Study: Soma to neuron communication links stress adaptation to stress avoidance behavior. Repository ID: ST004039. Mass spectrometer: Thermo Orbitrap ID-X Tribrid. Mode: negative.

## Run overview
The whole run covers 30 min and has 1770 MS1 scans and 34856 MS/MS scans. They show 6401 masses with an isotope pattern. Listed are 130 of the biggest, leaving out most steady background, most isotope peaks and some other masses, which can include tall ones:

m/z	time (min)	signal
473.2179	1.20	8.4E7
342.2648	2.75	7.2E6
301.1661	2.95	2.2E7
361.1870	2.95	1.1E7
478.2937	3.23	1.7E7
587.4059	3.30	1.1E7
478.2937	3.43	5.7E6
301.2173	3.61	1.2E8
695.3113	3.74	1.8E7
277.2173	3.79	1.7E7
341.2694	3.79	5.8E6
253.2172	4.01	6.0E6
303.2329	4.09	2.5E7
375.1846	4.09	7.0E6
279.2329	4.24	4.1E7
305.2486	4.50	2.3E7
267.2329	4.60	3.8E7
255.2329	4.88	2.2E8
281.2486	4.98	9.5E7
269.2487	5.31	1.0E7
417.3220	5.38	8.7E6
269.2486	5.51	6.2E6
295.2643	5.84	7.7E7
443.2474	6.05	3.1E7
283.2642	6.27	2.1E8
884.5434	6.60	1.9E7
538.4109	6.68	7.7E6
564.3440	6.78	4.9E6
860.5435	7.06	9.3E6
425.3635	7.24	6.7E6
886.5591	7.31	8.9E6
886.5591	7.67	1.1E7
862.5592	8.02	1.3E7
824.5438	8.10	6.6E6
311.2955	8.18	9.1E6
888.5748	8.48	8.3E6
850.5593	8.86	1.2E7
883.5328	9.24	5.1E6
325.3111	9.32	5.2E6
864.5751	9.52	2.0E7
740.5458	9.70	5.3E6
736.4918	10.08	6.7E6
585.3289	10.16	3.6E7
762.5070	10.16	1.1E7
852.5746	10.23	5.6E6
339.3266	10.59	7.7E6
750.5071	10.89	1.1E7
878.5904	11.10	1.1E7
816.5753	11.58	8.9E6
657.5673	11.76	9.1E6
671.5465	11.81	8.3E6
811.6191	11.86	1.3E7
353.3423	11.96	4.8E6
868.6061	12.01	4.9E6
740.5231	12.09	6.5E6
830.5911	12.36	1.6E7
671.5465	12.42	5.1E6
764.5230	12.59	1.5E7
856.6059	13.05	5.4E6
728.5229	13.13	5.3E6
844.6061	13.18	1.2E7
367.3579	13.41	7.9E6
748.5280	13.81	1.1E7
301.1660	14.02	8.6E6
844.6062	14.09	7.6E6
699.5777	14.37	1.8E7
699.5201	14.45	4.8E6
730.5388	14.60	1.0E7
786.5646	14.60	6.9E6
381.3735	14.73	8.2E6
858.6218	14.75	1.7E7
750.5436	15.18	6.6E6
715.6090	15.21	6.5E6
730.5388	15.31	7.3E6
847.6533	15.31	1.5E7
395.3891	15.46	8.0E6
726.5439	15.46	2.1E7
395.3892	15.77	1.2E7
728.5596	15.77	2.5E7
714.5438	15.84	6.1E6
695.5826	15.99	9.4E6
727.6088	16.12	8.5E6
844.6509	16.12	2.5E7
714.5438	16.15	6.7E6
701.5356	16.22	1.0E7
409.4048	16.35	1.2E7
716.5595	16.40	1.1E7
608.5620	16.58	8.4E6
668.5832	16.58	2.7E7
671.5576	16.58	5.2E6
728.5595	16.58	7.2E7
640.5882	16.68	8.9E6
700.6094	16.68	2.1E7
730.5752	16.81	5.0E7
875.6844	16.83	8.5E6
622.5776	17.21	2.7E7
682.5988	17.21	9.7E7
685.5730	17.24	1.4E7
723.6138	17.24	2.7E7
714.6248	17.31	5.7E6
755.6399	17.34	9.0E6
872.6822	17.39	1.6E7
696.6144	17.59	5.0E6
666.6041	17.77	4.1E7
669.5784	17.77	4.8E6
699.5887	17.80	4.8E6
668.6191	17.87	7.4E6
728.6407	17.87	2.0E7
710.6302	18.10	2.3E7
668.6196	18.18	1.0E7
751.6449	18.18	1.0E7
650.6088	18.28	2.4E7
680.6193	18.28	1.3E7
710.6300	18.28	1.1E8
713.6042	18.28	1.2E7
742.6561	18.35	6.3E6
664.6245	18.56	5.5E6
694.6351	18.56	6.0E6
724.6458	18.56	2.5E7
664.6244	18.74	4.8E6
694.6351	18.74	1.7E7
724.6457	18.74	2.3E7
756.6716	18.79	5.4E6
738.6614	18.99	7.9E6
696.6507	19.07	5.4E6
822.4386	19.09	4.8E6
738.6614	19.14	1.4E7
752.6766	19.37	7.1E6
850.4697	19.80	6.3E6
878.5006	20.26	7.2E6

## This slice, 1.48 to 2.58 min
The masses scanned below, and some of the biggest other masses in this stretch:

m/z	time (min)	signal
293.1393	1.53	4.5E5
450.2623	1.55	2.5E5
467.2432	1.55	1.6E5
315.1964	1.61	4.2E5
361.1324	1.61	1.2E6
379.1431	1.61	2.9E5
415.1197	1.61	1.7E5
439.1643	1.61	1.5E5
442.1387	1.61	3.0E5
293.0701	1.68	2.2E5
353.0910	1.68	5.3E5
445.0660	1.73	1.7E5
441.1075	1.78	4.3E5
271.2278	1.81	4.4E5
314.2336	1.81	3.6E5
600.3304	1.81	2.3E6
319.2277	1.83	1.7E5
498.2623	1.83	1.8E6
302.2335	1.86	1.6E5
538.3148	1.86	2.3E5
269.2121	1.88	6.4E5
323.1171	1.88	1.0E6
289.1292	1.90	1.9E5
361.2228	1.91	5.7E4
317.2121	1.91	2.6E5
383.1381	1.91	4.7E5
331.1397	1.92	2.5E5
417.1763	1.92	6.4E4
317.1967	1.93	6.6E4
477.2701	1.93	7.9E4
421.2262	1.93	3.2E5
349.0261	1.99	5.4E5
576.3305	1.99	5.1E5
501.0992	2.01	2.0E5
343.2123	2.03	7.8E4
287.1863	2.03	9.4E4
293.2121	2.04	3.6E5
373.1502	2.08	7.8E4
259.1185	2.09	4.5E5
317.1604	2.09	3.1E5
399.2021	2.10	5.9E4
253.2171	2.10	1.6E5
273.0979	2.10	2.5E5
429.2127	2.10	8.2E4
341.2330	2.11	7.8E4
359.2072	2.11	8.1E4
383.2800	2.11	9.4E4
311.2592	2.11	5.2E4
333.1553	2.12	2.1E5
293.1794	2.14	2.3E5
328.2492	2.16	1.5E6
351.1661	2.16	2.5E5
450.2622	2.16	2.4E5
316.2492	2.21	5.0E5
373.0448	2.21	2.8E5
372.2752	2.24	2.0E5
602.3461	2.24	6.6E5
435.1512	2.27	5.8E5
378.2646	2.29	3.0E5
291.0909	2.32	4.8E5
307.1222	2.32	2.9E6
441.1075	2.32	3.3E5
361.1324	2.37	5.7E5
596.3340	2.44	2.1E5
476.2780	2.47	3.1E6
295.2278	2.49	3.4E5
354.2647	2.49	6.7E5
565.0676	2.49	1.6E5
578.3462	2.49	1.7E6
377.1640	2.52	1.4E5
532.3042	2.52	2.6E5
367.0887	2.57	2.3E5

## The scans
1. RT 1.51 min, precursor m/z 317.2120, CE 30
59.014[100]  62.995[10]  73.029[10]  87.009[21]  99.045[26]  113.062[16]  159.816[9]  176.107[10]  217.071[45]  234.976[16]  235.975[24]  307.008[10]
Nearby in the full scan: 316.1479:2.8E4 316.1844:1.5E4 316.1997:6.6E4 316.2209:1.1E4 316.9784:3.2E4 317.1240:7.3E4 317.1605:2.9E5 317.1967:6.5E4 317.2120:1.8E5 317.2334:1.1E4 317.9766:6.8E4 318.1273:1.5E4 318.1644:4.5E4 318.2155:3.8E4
The ion is C20H29O3-. Another ion of the same compound would help confirm this. Estimated probability 0.93.
Peak assignments:
- 59.014: C2H3O2-
- 73.029: C3H5O2-
- 87.009: C3H3O3-
- 99.045: C5H7O2-
- 113.062: C6H9O2-

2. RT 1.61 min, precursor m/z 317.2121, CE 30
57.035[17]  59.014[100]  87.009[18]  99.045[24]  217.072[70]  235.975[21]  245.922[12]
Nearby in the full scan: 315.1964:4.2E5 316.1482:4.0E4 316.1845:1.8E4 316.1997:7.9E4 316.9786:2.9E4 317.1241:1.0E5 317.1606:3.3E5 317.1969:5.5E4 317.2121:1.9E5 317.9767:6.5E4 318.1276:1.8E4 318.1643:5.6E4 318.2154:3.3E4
Tentative composition C20H29O3-. Estimated probability 0.55. The spectrum may be mixed.
Peak assignments:
- 57.035: C3H5O-
- 59.014: C2H3O2-
- 87.009: C3H3O3-
- 99.045: C5H7O2-

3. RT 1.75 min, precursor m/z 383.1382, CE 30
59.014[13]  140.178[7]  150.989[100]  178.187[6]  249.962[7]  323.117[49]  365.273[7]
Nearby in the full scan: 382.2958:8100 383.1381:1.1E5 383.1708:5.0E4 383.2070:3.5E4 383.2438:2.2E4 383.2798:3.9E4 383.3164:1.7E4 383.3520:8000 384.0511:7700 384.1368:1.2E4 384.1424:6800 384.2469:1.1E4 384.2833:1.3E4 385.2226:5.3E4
Neutral losses: C2H4O2 to 323.117. The spectrum may be mixed.

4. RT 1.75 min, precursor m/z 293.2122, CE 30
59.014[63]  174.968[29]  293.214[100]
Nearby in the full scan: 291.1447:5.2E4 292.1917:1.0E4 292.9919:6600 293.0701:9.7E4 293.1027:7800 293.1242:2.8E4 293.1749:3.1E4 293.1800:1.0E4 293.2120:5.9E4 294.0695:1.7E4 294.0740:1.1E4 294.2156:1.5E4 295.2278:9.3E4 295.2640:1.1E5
Tentative composition C18H29O3-. This scan alone may not settle the call. Estimated probability 0.89. The spectrum may be mixed.
Peak assignments:
- 59.014: C2H3O2-
- 293.214: C18H29O3- (precursor)

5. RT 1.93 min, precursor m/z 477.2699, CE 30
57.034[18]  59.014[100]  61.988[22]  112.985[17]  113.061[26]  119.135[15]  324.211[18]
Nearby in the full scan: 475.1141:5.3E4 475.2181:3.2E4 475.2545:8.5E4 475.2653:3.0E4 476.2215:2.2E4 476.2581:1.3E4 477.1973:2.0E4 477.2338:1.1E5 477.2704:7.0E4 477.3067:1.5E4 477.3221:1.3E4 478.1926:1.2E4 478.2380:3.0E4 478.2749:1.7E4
The ion is C23H41O10-. Another ion of the same compound would help confirm this. Estimated probability 0.91.
Peak assignments:
- 57.034: C3H5O-
- 59.014: C2H3O2-
- 113.061: C6H9O2-

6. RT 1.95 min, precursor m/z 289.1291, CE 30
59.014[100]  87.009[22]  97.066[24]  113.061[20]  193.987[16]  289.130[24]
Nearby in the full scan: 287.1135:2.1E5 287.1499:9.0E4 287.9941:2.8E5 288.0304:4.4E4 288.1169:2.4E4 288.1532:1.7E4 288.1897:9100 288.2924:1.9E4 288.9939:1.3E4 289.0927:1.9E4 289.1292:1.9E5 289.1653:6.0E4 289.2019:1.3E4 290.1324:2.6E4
The ion is C13H21O7-. Estimated probability 0.96.
Peak assignments:
- 59.014: C2H3O2-
- 87.009: C3H3O3-
- 97.066: C6H9O- (loss of C7H12O6)
- 113.061: C6H9O2- (loss of C7H12O5)
- 289.130: C13H21O7- (precursor)

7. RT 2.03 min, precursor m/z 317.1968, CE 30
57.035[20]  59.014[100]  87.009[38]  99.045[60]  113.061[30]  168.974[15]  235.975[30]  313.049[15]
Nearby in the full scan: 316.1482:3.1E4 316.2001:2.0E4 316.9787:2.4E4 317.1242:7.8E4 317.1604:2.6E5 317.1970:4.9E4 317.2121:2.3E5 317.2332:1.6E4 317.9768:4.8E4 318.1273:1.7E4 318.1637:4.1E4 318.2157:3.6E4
The ion is C16H29O6-. Estimated probability 0.98.
Peak assignments:
- 57.035: C3H5O-
- 59.014: C2H3O2-
- 87.009: C3H3O3-
- 99.045: C5H7O2-
- 113.061: C6H9O2-

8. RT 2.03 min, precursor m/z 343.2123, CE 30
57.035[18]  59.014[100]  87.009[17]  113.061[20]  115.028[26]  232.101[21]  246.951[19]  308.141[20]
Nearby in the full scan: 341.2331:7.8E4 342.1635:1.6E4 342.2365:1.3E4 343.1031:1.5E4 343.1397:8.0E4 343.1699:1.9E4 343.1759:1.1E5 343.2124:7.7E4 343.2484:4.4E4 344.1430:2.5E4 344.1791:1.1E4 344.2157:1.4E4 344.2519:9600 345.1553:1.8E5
The ion is C18H31O6-. Estimated probability 0.99.
Peak assignments:
- 57.035: C3H5O-
- 59.014: C2H3O2-
- 87.009: C3H3O3-
- 113.061: C6H9O2-

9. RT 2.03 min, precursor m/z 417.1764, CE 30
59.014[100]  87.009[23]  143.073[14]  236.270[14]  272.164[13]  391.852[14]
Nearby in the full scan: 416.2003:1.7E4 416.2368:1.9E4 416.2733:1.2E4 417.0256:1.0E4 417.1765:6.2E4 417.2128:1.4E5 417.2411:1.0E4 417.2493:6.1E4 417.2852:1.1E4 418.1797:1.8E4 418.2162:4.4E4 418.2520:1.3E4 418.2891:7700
The ion is C19H29O10-. Estimated probability 0.98.
Peak assignments:
- 59.014: C2H3O2-
- 87.009: C3H3O3-

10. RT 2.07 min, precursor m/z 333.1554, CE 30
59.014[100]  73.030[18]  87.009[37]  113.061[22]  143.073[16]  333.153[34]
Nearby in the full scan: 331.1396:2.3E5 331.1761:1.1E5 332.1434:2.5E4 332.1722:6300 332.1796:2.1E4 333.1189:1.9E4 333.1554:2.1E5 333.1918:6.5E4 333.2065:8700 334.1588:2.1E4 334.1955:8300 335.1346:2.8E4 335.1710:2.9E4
Tentative composition C15H25O8-. Estimated probability 0.62.
Peak assignments:
- 59.014: C2H3O2-
- 73.030: C3H5O2-
- 87.009: C3H3O3-
- 113.061: C6H9O2-
- 333.153: C15H25O8- (precursor)

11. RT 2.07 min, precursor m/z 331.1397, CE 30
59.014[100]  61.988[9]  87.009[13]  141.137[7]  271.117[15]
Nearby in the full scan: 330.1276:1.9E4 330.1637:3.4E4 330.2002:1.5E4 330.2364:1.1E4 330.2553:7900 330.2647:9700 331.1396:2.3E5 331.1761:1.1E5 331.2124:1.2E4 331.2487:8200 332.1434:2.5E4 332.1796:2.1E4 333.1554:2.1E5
The ion is C15H23O8-. Estimated probability 0.99.
Peak assignments:
- 59.014: C2H3O2-
- 87.009: C3H3O3-

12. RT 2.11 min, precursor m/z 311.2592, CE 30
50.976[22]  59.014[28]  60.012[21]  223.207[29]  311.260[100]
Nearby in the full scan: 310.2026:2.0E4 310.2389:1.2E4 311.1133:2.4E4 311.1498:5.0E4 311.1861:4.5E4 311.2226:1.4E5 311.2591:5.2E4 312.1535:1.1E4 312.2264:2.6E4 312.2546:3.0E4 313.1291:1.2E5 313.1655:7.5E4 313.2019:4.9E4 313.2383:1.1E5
The ion is C19H35O3-. Estimated probability 0.96.
Peak assignments:
- 59.014: C2H3O2-
- 223.207: C15H27O- (loss of C4H8O2)
- 311.260: C19H35O3- (precursor)

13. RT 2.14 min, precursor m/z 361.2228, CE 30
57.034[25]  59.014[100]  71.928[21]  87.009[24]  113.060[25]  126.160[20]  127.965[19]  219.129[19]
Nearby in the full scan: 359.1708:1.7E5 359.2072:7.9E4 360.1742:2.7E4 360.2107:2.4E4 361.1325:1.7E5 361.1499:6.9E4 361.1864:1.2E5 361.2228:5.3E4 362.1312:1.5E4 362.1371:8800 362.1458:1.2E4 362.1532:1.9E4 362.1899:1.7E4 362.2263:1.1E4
The ion is C18H33O7-. Estimated probability 0.99.
Peak assignments:
- 57.034: C3H5O-
- 59.014: C2H3O2-
- 87.009: C3H3O3-
- 113.060: C6H9O2-

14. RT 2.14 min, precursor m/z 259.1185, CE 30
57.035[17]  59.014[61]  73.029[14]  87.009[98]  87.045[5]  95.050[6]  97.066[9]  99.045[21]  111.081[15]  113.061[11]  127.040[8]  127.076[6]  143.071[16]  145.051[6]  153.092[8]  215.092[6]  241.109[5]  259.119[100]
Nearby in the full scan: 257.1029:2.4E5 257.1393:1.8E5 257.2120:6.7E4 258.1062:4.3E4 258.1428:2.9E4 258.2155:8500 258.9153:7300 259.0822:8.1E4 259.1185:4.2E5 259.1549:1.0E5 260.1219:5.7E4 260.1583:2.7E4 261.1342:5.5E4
The ion is C12H19O6-. Estimated probability 0.99.
Peak assignments:
- 57.035: C3H5O-
- 59.014: C2H3O2-
- 73.029: C3H5O2- (loss of C9H14O4)
- 87.009: C3H3O3- (loss of C9H16O3)
- 87.045: C4H7O2- (loss of C8H12O4)
- 95.050: C6H7O- (loss of C6H12O5)
- 97.066: C6H9O- (loss of C6H10O5)
- 99.045: C5H7O2- (loss of C7H12O4)
- 111.081: C7H11O- (loss of C5H8O5)
- 113.061: C6H9O2- (loss of C6H10O4)
- 127.040: C6H7O3- (loss of C6H12O3)
- 127.076: C7H11O2- (loss of C5H8O4)
- 143.071: C7H11O3- (loss of C5H8O3)
- 145.051: C6H9O4- (loss of C6H10O2)
- 153.092: C9H13O2- (loss of C3H6O4)
- 241.109: C12H17O5- (loss of H2O)
- 259.119: C12H19O6- (precursor)

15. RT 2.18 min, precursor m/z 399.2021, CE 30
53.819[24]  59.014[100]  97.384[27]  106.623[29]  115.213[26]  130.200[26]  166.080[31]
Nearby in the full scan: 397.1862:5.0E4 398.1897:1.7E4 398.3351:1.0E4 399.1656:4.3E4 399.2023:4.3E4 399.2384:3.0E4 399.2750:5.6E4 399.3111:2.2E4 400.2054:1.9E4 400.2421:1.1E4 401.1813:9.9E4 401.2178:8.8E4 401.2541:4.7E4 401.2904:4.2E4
Tentative composition C20H31O8-. This scan alone may not settle the call. Some main peaks are unassigned, so the spectrum may be mixed. The spectrum may be mixed.

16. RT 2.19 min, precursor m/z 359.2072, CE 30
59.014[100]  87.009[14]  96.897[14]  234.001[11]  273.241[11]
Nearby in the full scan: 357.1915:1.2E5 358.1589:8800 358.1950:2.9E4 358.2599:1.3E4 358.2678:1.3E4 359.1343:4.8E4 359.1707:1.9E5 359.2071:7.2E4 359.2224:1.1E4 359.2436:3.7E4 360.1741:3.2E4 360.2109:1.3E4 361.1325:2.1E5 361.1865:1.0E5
The ion is C18H31O7-. Estimated probability 0.97.
Peak assignments:
- 59.014: C2H3O2-
- 87.009: C3H3O3-

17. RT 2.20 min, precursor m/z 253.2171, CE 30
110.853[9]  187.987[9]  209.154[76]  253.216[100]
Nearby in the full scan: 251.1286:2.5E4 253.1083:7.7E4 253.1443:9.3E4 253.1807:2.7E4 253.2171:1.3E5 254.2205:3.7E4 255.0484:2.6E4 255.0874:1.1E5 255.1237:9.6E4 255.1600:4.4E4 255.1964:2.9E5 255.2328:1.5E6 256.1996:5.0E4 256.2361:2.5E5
The ion is C16H29O2-. May be an in-source fragment. Estimated probability 1.00.
Peak assignments:
- 209.154: C13H21O2- (loss of C3H8)
- 253.216: C16H29O2- (precursor)

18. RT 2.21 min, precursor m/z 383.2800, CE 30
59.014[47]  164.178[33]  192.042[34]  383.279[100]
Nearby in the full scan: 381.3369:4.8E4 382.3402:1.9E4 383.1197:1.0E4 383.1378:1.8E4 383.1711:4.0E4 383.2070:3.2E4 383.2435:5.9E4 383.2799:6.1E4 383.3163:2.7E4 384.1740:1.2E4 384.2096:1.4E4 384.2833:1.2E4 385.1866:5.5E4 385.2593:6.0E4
Tentative composition C22H39O5-. The spectrum may be mixed.

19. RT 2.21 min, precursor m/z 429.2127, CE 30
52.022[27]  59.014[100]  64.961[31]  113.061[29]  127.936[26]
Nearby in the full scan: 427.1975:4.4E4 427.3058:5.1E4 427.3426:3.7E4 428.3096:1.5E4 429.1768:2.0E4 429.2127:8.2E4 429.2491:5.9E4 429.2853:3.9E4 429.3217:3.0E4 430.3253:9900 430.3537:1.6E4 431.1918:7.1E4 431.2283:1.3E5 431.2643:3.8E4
Tentative composition C21H33O9-. Estimated probability 0.64. The spectrum may be mixed.
Peak assignments:
- 59.014: C2H3O2-
- 113.061: C6H9O2-

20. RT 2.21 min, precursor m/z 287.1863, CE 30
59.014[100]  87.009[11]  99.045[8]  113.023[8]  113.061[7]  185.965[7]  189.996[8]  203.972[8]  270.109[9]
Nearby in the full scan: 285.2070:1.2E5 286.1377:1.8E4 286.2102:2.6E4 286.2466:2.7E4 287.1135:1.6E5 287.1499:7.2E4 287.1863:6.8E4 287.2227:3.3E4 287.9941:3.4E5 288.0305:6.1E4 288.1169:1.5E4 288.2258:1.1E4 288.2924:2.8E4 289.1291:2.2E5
The ion is C15H27O5-. This scan alone may not settle the call. Estimated probability 0.94. The spectrum may be mixed.
Peak assignments:
- 59.014: C2H3O2-
- 87.009: C3H3O3-
- 99.045: C5H7O2- (loss of C10H20O3)
- 113.061: C6H9O2- (loss of C9H18O3)

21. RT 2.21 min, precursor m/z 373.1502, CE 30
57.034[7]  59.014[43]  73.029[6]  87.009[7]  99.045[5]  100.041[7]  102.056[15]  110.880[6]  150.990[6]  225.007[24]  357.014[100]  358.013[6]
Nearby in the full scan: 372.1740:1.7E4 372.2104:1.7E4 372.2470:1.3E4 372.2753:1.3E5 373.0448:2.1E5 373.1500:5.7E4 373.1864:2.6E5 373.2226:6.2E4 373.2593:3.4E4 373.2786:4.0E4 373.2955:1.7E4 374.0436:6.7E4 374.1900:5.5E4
Tentative composition C17H25O9-. This scan alone may not settle the call. Some main peaks are unassigned, so the spectrum may be mixed. The spectrum may be mixed.

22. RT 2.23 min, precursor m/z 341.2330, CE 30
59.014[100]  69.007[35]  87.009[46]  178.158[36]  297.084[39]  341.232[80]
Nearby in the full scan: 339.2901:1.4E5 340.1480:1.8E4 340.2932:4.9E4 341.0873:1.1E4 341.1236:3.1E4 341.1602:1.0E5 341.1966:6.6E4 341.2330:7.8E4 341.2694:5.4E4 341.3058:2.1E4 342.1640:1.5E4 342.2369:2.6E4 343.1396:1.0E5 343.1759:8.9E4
The ion is C19H33O5-. Estimated probability 0.90.
Peak assignments:
- 59.014: C2H3O2-
- 87.009: C3H3O3-
- 341.232: C19H33O5- (precursor)

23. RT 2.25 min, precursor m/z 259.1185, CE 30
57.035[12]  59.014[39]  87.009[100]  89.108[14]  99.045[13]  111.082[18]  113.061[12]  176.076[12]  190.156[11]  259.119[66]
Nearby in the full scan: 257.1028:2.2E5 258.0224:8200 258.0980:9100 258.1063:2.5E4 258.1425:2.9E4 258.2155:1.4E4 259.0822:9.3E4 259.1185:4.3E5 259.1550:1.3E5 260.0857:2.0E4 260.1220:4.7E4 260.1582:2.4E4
The ion is C12H19O6-. Estimated probability 1.00.
Peak assignments:
- 57.035: C3H5O-
- 59.014: C2H3O2-
- 87.009: C3H3O3- (loss of C9H16O3)
- 99.045: C5H7O2- (loss of C7H12O4)
- 111.082: C7H11O- (loss of C5H8O5)
- 113.061: C6H9O2- (loss of C6H10O4)
- 259.119: C12H19O6- (precursor)

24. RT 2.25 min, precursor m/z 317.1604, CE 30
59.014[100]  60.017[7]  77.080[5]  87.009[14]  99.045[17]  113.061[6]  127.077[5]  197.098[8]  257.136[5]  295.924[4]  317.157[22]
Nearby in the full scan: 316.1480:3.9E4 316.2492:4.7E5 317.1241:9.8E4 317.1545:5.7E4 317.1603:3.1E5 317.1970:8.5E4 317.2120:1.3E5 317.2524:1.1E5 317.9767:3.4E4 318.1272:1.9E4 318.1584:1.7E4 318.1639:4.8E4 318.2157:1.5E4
The ion is C15H25O7-. Estimated probability 0.95.
Peak assignments:
- 59.014: C2H3O2-
- 87.009: C3H3O3-
- 99.045: C5H7O2-
- 113.061: C6H9O2-
- 127.077: C7H11O2- (loss of C8H14O5)
- 317.157: C15H25O7- (precursor)

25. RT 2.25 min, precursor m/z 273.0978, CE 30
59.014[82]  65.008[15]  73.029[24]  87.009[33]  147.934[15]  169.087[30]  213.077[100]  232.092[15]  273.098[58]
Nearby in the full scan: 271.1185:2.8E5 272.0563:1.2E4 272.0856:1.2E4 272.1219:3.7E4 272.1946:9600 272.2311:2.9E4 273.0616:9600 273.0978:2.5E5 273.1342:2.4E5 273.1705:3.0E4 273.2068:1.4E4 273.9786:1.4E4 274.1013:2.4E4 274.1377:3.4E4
The ion is C12H17O7-. Estimated probability 0.99.
Peak assignments:
- 59.014: C2H3O2-
- 73.029: C3H5O2-
- 87.009: C3H3O3- (loss of C9H14O4)
- 169.087: C9H13O3- (loss of C3H4O4)
- 213.077: C10H13O5- (loss of C2H4O2)
- 273.098: C12H17O7- (precursor)

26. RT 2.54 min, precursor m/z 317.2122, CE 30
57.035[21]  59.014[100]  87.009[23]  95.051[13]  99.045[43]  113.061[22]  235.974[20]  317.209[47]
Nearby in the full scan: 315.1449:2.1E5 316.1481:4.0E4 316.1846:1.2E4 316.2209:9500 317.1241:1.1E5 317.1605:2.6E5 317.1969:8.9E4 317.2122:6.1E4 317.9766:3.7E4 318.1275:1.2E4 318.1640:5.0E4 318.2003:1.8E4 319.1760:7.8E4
Tentative composition C20H29O3-. Estimated probability 0.85. The spectrum may be mixed.
Peak assignments:
- 57.035: C3H5O-
- 59.014: C2H3O2-
- 87.009: C3H3O3-
- 95.051: C6H7O-
- 99.045: C5H7O2-
- 113.061: C6H9O2-
- 317.209: C20H29O3- (precursor)

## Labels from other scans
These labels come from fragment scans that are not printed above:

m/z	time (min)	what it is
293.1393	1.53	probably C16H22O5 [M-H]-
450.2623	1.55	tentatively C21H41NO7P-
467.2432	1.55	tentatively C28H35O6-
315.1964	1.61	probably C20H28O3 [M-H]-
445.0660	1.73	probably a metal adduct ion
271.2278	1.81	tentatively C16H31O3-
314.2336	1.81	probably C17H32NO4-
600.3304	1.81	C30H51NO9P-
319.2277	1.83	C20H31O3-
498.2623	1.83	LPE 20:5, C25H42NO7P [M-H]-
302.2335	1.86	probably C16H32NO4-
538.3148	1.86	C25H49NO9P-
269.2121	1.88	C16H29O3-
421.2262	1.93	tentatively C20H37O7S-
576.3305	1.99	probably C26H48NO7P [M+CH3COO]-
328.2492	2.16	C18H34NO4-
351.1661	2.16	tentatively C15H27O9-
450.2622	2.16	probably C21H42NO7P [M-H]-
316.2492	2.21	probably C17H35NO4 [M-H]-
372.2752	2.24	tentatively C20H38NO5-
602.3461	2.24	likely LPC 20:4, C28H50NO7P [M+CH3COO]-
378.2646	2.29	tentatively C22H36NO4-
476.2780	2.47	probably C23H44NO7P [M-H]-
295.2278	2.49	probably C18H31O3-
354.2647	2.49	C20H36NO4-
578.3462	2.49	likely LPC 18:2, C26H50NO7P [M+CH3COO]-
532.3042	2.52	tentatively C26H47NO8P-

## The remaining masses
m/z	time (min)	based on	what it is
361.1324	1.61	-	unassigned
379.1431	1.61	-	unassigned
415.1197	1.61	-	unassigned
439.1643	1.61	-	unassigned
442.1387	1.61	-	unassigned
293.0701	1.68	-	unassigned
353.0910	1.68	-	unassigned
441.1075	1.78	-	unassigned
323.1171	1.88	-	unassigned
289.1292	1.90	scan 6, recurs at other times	C13H21O7- (perhaps background, or a peak's tail)
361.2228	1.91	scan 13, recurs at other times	C18H33O7- (perhaps background, or a peak's tail)
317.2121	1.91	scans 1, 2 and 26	probably C20H29O3-
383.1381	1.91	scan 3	unassigned
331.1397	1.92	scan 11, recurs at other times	C15H23O8- (perhaps background, or a peak's tail)
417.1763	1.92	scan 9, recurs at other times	C19H29O10- (perhaps background, or a peak's tail)
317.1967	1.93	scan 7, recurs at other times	C16H29O6- (perhaps background, or a peak's tail)
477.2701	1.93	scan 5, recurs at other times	probably C23H41O10- (perhaps background, or a peak's tail)
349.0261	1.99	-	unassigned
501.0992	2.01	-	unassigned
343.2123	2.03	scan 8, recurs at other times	C18H31O6- (perhaps background, or a peak's tail)
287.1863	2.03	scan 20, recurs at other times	probably C15H27O5- (the spectrum may be mixed) (perhaps background, or a peak's tail)
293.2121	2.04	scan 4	tentatively C18H29O3- (the spectrum may be mixed)
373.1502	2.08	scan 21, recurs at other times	tentatively C17H25O9- (the spectrum may be mixed) (perhaps background, or a peak's tail)
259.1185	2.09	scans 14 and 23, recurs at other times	C12H19O6- (perhaps background, or a peak's tail)
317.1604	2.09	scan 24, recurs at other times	C15H25O7- (perhaps background, or a peak's tail)
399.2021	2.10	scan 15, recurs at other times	tentatively C20H31O8- (the spectrum may be mixed) (perhaps background, or a peak's tail)
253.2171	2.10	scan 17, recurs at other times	C16H29O2- (perhaps background, or a peak's tail)
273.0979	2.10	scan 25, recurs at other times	C12H17O7- (perhaps background, or a peak's tail)
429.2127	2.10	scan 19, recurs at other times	tentatively C21H33O9- (the spectrum may be mixed) (perhaps background, or a peak's tail)
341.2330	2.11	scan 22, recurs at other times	C19H33O5- (perhaps background, or a peak's tail)
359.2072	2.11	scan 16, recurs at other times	C18H31O7- (perhaps background, or a peak's tail)
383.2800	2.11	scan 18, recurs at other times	tentatively C22H39O5- (the spectrum may be mixed) (perhaps background, or a peak's tail)
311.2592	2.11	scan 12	C19H35O3-
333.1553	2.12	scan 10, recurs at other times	tentatively C15H25O8- (perhaps background, or a peak's tail)
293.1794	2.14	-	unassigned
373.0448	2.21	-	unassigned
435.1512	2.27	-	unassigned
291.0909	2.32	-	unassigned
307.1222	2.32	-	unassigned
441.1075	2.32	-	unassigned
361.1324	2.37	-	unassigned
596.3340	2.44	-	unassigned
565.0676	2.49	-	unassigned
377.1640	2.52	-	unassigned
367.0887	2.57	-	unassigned